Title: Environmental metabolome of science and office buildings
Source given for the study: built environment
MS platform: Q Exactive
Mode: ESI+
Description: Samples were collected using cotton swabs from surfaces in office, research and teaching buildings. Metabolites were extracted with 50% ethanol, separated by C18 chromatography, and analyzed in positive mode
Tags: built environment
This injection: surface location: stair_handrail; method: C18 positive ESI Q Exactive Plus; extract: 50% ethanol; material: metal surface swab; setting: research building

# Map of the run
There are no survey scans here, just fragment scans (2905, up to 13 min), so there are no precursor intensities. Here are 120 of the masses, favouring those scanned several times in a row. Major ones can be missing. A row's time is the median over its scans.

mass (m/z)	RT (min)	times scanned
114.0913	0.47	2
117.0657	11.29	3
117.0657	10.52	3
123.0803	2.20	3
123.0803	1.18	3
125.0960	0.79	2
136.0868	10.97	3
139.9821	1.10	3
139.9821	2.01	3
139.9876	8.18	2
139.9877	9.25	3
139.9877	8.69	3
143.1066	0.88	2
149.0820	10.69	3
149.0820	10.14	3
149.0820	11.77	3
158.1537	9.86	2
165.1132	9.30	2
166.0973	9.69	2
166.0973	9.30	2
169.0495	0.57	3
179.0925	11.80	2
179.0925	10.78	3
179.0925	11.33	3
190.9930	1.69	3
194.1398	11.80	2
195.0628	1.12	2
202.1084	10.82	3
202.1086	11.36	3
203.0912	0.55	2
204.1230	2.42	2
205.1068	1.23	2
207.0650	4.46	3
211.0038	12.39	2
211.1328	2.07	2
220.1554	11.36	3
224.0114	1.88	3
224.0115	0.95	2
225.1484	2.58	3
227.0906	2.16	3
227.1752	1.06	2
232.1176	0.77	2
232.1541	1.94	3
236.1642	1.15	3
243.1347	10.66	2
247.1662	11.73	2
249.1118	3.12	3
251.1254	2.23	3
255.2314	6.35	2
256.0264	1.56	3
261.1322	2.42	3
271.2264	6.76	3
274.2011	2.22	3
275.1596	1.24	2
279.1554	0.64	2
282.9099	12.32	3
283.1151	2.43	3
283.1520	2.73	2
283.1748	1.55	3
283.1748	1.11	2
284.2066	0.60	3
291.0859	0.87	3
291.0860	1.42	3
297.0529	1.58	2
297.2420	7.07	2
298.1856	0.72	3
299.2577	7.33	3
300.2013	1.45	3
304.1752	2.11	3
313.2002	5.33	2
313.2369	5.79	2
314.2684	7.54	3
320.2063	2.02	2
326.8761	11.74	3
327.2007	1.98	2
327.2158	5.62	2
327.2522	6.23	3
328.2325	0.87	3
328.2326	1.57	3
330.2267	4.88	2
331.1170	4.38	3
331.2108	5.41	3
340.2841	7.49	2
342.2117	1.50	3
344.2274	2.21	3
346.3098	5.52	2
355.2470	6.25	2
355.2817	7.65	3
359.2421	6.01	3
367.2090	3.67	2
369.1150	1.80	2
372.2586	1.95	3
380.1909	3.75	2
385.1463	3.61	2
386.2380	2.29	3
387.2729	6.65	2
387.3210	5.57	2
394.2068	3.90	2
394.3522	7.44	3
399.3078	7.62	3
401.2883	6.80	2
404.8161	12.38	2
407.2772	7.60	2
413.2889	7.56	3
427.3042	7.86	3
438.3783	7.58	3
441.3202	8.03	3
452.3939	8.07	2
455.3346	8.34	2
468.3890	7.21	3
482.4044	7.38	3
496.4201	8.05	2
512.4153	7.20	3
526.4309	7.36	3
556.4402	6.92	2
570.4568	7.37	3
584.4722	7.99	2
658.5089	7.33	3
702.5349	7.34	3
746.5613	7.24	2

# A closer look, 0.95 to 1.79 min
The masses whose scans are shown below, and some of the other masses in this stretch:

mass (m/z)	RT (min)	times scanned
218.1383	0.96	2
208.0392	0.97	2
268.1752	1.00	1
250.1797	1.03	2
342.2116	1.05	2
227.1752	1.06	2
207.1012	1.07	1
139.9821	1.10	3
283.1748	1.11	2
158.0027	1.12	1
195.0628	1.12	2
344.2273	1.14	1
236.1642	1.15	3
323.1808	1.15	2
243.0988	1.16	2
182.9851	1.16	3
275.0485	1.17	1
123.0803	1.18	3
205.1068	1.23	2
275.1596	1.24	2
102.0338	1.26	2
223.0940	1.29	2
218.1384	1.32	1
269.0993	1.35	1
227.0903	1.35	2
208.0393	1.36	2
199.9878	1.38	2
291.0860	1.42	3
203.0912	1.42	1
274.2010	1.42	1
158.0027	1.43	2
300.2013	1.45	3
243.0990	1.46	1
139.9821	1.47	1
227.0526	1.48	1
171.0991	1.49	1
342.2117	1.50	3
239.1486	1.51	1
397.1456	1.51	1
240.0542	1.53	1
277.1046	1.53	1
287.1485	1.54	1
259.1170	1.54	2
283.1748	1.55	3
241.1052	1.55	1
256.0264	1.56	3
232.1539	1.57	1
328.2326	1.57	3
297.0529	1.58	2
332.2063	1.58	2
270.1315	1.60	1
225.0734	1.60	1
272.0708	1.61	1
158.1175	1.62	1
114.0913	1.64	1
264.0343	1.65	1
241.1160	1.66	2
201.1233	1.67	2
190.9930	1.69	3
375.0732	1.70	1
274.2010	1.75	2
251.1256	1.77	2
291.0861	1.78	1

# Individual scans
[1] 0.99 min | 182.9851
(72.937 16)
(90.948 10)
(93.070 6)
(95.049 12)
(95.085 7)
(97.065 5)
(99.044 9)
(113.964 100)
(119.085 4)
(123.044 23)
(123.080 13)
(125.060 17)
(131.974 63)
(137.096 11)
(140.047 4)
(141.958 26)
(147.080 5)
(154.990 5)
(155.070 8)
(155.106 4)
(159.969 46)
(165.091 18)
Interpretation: Probably not a sample metabolite as such: iron adduct ion, FeC5H7N2O2+. This scan alone may not settle the call. Confidence 0.92.

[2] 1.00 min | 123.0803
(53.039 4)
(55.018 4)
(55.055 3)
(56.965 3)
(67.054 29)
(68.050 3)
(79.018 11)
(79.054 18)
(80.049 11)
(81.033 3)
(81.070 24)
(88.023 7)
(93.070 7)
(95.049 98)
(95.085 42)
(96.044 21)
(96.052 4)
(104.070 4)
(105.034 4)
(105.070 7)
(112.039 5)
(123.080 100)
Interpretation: Likely formula C8H10O ([M+H]+, ion C8H11O+). Confidence 0.85.
Peaks: m/z 53.039 C4H5+ loss of C4H6O | m/z 55.018 C3H3O+ loss of C5H8 | m/z 67.054 C5H7+ loss of C3H4O | m/z 79.018 C5H3O+ loss of C3H8 | m/z 79.054 C6H7+ loss of C2H4O | m/z 81.070 C6H9+ loss of C2H2O | m/z 93.070 C7H9+ loss of CH2O | m/z 95.049 C6H7O+ loss of C2H4 | m/z 95.085 C7H11+ loss of CO | m/z 105.070 C8H9+ loss of H2O | m/z 123.080 C8H11O+ (precursor)

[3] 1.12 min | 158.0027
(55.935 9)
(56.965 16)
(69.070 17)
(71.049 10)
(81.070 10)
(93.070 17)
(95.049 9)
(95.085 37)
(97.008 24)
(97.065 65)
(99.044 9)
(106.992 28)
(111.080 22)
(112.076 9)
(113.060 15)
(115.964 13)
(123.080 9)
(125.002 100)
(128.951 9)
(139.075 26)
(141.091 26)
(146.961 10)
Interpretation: Unknown.

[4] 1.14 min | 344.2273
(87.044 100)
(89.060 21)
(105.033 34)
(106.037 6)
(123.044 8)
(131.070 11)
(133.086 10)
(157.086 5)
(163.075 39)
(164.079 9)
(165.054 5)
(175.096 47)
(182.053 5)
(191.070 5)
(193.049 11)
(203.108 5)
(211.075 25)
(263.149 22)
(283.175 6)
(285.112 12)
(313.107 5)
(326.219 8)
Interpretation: Likely heptaethylene glycol, OCCOCCOCCOCCOCCOCCOCCO (C14H30O8, [M+NH4]+). Confidence 0.77.
Peaks: m/z 87.044 C4H7O2+ | m/z 89.060 C4H9O2+ from *CCOCCO | m/z 105.033 C7H5O+ | m/z 123.044 C7H7O2+ | m/z 131.070 C6H11O3+ | m/z 133.086 C6H13O3+ from *CCOCCOCCO | m/z 157.086 C8H13O3+ | m/z 163.075 C10H11O2+ | m/z 165.054 C9H9O3+ | m/z 175.096 C8H15O4+ | m/z 263.149 C12H23O6+ | m/z 283.175 C12H27O7+ from *OCCOCCOCCOCCOCCOCCO
Structure candidates for C14H30O8 [M+NH4]+, most likely first: heptaethylene glycol, OCCOCCOCCOCCOCCOCCOCCO, p=77% | not listed, p=23%

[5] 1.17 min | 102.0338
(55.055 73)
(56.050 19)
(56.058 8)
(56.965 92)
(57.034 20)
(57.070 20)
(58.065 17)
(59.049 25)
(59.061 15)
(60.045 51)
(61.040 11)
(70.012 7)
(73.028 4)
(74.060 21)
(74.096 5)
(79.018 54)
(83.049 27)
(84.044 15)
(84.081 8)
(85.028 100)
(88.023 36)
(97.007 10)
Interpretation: Unassigned.

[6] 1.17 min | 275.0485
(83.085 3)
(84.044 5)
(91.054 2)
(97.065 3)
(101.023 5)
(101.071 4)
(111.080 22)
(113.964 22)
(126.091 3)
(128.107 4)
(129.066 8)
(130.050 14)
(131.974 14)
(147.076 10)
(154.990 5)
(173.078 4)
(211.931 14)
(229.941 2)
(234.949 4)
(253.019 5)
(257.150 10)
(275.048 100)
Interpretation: [M+H]+ of C13H10N2O3S; a weak lead is Ensulizole, O=S(=O)(O)c1ccc2nc(-c3ccccc3)[nH]c2c1 or something close to it.

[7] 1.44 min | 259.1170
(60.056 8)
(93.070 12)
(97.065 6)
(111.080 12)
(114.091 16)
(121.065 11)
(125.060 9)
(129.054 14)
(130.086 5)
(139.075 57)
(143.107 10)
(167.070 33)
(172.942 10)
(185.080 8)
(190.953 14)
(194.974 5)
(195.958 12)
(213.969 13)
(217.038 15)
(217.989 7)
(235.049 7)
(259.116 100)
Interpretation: Best ion formula, uncertain: C12H19O6+. Confidence 0.57.
Peaks: m/z 93.070 C7H9+ loss of C5H10O6 | m/z 97.065 C6H9O+ loss of C6H10O5 | m/z 111.080 C7H11O+ loss of C5H8O5 | m/z 121.065 C8H9O+ loss of C4H10O5 | m/z 125.060 C7H9O2+ loss of C5H10O4 | m/z 129.054 C6H9O3+ loss of C6H10O3 | m/z 139.075 C8H11O2+ loss of C4H8O4 | m/z 143.107 C8H15O2+ loss of C4H4O4 | m/z 167.070 C9H11O3+ loss of C3H8O3 | m/z 185.080 C9H13O4+ loss of C3H6O2 | m/z 259.116 C12H19O6+ (precursor)

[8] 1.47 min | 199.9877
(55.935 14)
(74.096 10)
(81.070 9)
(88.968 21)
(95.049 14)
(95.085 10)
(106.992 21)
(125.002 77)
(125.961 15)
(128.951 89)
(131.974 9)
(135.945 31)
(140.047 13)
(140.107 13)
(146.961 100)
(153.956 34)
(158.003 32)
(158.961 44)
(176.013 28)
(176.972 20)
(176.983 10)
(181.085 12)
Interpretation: Probably not a sample metabolite as such: iron adduct ion, FeC5H8N2O3+. Confidence 0.95.

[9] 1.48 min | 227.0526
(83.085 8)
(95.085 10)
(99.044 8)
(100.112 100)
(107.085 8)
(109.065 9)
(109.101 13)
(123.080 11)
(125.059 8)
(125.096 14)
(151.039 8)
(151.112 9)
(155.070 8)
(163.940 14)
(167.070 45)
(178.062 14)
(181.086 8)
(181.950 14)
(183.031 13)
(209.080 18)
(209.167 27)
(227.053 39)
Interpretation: Fragments with one fitting formula: 155.070 C8H11O3+, 125.059 C7H9O2+, 99.044 C5H7O2+.

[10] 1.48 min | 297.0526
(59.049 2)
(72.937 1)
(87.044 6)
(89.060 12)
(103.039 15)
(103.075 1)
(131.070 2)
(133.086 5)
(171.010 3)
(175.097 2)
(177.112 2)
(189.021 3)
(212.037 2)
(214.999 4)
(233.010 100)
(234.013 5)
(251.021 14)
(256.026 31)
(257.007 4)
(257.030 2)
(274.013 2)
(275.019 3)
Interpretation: Fragments with one fitting formula: 103.039 C4H7O3+, 89.060 C4H9O2+, 87.044 C4H7O2+.

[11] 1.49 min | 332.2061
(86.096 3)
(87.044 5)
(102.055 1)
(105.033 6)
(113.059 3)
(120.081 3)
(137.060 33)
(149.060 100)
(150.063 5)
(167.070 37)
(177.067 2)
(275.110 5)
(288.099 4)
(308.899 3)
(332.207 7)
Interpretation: Likely formula C16H26O6 ([M+NH4]+, ion C16H30NO6+). This scan alone may not settle the call. Confidence 0.72.
Peaks: m/z 87.044 C4H7O2+ | m/z 105.033 C7H5O+ | m/z 137.060 C8H9O2+ | m/z 149.060 C9H9O2+ | m/z 167.070 C9H11O3+ | m/z 332.207 C16H30NO6+ (precursor)

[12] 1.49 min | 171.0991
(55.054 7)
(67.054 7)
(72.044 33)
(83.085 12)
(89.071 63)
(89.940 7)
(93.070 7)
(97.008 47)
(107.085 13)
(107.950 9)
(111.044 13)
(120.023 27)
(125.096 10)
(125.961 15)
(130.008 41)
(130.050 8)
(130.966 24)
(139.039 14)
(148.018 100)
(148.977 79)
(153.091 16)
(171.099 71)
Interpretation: Fragments with one fitting formula: 111.044 C6H7O2+.

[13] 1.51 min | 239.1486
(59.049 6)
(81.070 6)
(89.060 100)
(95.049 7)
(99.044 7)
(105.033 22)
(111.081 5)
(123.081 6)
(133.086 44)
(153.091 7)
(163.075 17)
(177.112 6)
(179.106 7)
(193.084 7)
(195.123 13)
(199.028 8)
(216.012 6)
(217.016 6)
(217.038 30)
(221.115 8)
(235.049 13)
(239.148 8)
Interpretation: [M+H]+ of C10H22O6; a weak lead is pentaethylene glycol, OCCOCCOCCOCCOCCO or something close to it. Confidence 0.67. Class: Organooxygen compounds.
Peaks: m/z 59.049 C3H7O+ loss of C7H16O5 | m/z 81.070 C6H9+ | m/z 89.060 C4H9O2+ loss of C6H14O4 | m/z 95.049 C6H7O+ | m/z 99.044 C5H7O2+ | m/z 105.033 C7H5O+ | m/z 111.081 C7H11O+ | m/z 123.081 C8H11O+ | m/z 133.086 C6H13O3+ loss of C4H10O3 | m/z 153.091 C9H13O2+ | m/z 177.112 C8H17O4+ loss of C2H6O2 | m/z 195.123 C8H19O5+ loss of C2H4O | m/z 239.148 C10H23O6+ (precursor)
Structure candidates for C10H22O6 [M+H]+, most likely first: pentaethylene glycol, OCCOCCOCCOCCOCCO, p=37% | not listed, p=63%

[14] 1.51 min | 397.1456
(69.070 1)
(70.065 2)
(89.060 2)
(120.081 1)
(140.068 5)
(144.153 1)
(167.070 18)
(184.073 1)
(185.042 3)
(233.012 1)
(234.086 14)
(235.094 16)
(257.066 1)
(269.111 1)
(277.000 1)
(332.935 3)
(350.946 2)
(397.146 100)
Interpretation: [M+Na]+ of C17H26O9; a weak lead is Dihydrosyringin, COc1cc(CCCO)cc(OC)c1OC1OC(CO)C(O)C(O)C1O or something close to it. Confidence 0.50.
Peaks: m/z 69.070 C5H9+ | m/z 89.060 C4H9O2+ | m/z 167.070 C9H11O3+ | m/z 185.042 C6H10NaO5+ | m/z 234.086 C11H15NaO4+• | m/z 235.094 C11H16NaO4+ loss of C6H10O5 | m/z 257.066 C11H13O7+ loss of C6H13NaO2 | m/z 397.146 C17H26NaO9+ (precursor)
Structure candidates for C17H26O9 [M+Na]+, most likely first: Dihydrosyringin, COc1cc(CCCO)cc(OC)c1OC1OC(CO)C(O)C(O)C1O, p=41% | not listed, p=59%

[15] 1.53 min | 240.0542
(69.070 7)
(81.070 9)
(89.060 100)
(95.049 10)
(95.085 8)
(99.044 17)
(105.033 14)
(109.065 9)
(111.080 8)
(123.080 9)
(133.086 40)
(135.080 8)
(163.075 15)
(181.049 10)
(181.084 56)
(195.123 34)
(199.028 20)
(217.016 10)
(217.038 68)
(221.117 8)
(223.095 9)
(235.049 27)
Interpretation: Fragments with one fitting formula: 135.080 C9H11O+, 133.086 C6H13O3+, 123.080 C8H11O+, 111.080 C7H11O+, 109.065 C7H9O+, 99.044 C5H7O2+, 95.085 C7H11+, 95.049 C6H7O+, 89.060 C4H9O2+, 81.070 C6H9+, 69.070 C5H9+.

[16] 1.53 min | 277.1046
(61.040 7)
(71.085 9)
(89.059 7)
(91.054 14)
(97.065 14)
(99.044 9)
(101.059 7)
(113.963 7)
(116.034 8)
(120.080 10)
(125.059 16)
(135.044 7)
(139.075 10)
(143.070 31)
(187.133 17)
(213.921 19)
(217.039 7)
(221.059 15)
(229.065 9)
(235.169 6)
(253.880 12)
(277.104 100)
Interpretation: Fragments with one fitting formula: 143.070 C7H11O3+, 125.059 C7H9O2+, 120.080 C8H10N+, 116.034 C4H6NO3+, 101.059 C5H9O2+, 99.044 C5H7O2+, 97.065 C6H9O+, 91.054 C7H7+, 89.059 C4H9O2+, 71.085 C5H11+.

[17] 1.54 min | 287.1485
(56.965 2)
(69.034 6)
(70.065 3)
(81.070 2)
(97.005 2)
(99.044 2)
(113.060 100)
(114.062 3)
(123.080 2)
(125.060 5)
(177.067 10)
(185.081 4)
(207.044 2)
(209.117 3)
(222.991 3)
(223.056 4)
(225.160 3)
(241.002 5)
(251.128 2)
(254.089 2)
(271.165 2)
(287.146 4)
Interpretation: Tentatively C=C(C)C(=O)OCCOCCOCCOC(=O)C(=C)C (C14H22O6, [M+H]+). Confidence 0.55.
Peaks: m/z 69.034 C4H5O+ | m/z 113.060 C6H9O2+ loss of C8H14O4 | m/z 125.060 C7H9O2+ loss of C7H14O4 | m/z 287.146 C14H23O6+ (precursor)
Structure candidates for C14H22O6 [M+H]+, most likely first: C=C(C)C(=O)OCCOCCOCCOC(=O)C(=C)C, p=55% | not listed, p=45%

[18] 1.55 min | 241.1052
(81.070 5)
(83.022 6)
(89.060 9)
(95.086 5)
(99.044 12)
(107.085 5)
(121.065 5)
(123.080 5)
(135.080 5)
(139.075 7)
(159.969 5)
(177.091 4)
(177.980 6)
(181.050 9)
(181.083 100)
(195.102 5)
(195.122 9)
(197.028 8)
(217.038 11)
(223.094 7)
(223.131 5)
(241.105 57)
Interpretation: Losses from the precursor: C2H4O2 to 181.083. Fragments with one fitting formula: 139.075 C8H11O2+, 123.080 C8H11O+, 99.044 C5H7O2+, 89.060 C4H9O2+.

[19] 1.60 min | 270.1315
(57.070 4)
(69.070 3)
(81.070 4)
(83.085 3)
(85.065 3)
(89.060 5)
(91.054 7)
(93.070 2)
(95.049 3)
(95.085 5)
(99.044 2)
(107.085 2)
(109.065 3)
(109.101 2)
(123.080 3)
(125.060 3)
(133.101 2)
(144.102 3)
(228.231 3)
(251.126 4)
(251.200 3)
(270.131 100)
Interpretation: Fragments with one fitting formula: 144.102 C7H14NO2+, 133.101 C10H13+, 125.060 C7H9O2+, 123.080 C8H11O+, 109.101 C8H13+, 109.065 C7H9O+, 107.085 C8H11+, 99.044 C5H7O2+, 95.085 C7H11+, 93.070 C7H9+, 91.054 C7H7+, 89.060 C4H9O2+, 85.065 C5H9O+, 83.085 C6H11+, 81.070 C6H9+, 69.070 C5H9+, 57.070 C4H9+.

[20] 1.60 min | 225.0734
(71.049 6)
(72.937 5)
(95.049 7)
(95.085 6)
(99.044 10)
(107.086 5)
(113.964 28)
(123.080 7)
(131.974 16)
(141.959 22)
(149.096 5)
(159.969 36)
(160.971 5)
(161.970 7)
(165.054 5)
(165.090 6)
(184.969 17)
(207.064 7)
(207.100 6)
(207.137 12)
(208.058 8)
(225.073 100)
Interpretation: Best ion formula, uncertain: C9H14NaO5+. This ion alone may not settle the call. Some main peaks are unassigned, so the spectrum may be mixed.

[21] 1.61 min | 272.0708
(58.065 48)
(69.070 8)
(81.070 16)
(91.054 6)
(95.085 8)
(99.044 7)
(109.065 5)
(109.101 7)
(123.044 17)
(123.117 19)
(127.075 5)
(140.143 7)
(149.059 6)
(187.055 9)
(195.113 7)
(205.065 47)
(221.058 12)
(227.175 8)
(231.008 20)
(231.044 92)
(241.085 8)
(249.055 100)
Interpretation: Fragments with one fitting formula: 123.044 C7H7O2+, 109.101 C8H13+, 109.065 C7H9O+, 99.044 C5H7O2+, 95.085 C7H11+, 91.054 C7H7+, 81.070 C6H9+, 69.070 C5H9+, 58.065 C3H8N+.

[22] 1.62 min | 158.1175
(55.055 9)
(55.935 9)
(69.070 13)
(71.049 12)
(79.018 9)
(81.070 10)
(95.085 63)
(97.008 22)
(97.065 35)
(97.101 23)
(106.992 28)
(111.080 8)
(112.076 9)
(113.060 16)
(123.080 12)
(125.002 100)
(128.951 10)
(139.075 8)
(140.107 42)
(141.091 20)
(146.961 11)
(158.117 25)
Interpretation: The ion is C8H16NO2+. Confidence 0.99.
Peaks: m/z 55.055 C4H7+ loss of C4H9NO2 | m/z 69.070 C5H9+ loss of C3H7NO2 | m/z 71.049 C4H7O+ loss of C4H9NO | m/z 79.018 C5H3O+ | m/z 81.070 C6H9+ loss of C2H7NO2 | m/z 95.085 C7H11+ loss of CH5NO2 | m/z 97.065 C6H9O+ loss of C2H7NO | m/z 97.101 C7H13+ loss of CH3NO2 | m/z 111.080 C7H11O+ loss of CH5NO | m/z 112.076 C6H10NO+ loss of C2H6O | m/z 113.060 C6H9O2+ loss of C2H7N | m/z 123.080 C8H11O+ loss of H2O + NH3 | m/z 140.107 C8H14NO+ loss of H2O | m/z 141.091 C8H13O2+ loss of NH3 | m/z 158.117 C8H16NO2+ (precursor)

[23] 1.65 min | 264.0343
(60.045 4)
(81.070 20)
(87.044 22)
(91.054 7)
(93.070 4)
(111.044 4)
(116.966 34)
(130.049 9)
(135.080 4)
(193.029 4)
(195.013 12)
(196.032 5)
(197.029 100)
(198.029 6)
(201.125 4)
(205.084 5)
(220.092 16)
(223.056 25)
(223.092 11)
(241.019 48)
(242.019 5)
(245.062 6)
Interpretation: Fragments with one fitting formula: 130.049 C5H8NO3+.

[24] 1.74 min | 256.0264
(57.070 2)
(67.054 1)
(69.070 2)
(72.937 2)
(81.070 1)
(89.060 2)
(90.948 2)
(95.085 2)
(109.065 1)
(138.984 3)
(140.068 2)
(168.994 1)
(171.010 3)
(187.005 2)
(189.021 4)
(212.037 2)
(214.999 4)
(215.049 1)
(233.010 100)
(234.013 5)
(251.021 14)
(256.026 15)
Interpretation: Probably not a sample metabolite as such: iron adduct ion, FeC9H14NO4+. Confidence 0.76.

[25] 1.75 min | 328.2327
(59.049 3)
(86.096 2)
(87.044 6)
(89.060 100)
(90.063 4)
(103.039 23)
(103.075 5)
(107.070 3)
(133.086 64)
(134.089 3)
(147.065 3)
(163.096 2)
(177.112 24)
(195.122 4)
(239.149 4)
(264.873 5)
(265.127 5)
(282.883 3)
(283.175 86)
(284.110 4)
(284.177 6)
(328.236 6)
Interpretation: Tentatively CCOCCOCCOCCOCCOCCOCCO (C14H30O7, [M+NH4]+). Confidence 0.61. Class: Organooxygen compounds.
Peaks: m/z 87.044 C4H7O2+ | m/z 89.060 C4H9O2+ | m/z 103.039 C4H7O3+ | m/z 103.075 C5H11O2+ | m/z 133.086 C6H13O3+ | m/z 177.112 C8H17O4+ | m/z 195.122 C8H19O5+ loss of C6H15NO2 | m/z 239.149 C10H23O6+ loss of C4H11NO | m/z 283.175 C12H27O7+ loss of C2H7N | m/z 328.236 C14H34NO7+ (precursor)
Structure candidates for C14H30O7 [M+NH4]+, most likely first: CCOCCOCCOCCOCCOCCOCCO, p=61% | not listed, p=39%

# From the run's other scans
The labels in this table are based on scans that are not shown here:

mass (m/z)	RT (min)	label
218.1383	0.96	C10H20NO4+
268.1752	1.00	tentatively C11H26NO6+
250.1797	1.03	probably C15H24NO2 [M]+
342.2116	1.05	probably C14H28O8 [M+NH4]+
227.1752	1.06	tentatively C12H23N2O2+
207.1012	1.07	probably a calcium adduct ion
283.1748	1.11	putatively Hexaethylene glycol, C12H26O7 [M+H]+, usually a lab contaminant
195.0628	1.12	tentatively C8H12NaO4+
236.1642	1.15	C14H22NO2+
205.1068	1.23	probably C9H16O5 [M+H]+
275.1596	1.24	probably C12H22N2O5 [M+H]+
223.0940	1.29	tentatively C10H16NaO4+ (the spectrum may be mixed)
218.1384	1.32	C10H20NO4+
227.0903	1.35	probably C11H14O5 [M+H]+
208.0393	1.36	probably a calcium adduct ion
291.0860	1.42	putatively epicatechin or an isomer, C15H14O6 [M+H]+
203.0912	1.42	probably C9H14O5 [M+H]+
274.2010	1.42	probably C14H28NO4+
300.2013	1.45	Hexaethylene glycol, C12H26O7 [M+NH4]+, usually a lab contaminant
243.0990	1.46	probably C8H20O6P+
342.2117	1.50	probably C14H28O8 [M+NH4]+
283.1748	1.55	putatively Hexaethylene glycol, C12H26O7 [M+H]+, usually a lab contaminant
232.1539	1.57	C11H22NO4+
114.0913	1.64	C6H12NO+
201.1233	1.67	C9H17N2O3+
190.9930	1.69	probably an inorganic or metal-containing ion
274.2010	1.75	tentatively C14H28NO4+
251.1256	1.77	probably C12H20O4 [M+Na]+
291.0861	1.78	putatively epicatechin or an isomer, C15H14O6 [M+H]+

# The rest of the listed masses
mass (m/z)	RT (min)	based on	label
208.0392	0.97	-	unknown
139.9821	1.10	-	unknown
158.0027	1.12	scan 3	unknown
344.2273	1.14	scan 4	likely heptaethylene glycol, C14H30O8 [M+NH4]+, usually a lab contaminant
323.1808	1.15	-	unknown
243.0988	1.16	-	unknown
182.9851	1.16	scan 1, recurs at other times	probably an iron adduct ion (perhaps background, or a peak's tail)
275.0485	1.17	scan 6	tentatively Ensulizole or an isomer, C13H10N2O3S [M+H]+, usually a lab contaminant
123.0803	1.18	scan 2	probably C8H10O [M+H]+
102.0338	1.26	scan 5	unknown
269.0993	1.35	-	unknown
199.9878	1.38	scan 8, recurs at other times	probably an iron adduct ion (perhaps background, or a peak's tail)
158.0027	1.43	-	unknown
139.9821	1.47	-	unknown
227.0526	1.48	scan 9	unknown
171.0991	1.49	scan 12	unknown
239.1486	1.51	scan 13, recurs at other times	tentatively pentaethylene glycol or an isomer, C10H22O6 [M+H]+, usually a lab contaminant (perhaps background, or a peak's tail)
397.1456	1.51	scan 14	tentatively Dihydrosyringin or an isomer, C17H26O9 [M+Na]+
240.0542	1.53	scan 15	unknown
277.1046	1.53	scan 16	unknown
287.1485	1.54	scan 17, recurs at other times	tentatively C=C(C)C(=O)OCCOCCOCCOC(=O)C(=C)C, C14H22O6 [M+H]+, usually a lab contaminant (perhaps background, or a peak's tail)
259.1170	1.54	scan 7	tentatively C12H19O6+
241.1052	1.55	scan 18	unknown
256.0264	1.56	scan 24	probably an iron adduct ion
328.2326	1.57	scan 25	tentatively CCOCCOCCOCCOCCOCCOCCO, C14H30O7 [M+NH4]+, usually a lab contaminant
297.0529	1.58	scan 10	unknown
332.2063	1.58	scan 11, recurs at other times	probably C16H26O6 [M+NH4]+ (perhaps background, or a peak's tail)
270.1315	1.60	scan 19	unknown
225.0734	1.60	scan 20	tentatively C9H14NaO5+ (the spectrum may be mixed)
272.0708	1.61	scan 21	unknown
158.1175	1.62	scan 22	C8H16NO2+
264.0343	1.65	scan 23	unknown
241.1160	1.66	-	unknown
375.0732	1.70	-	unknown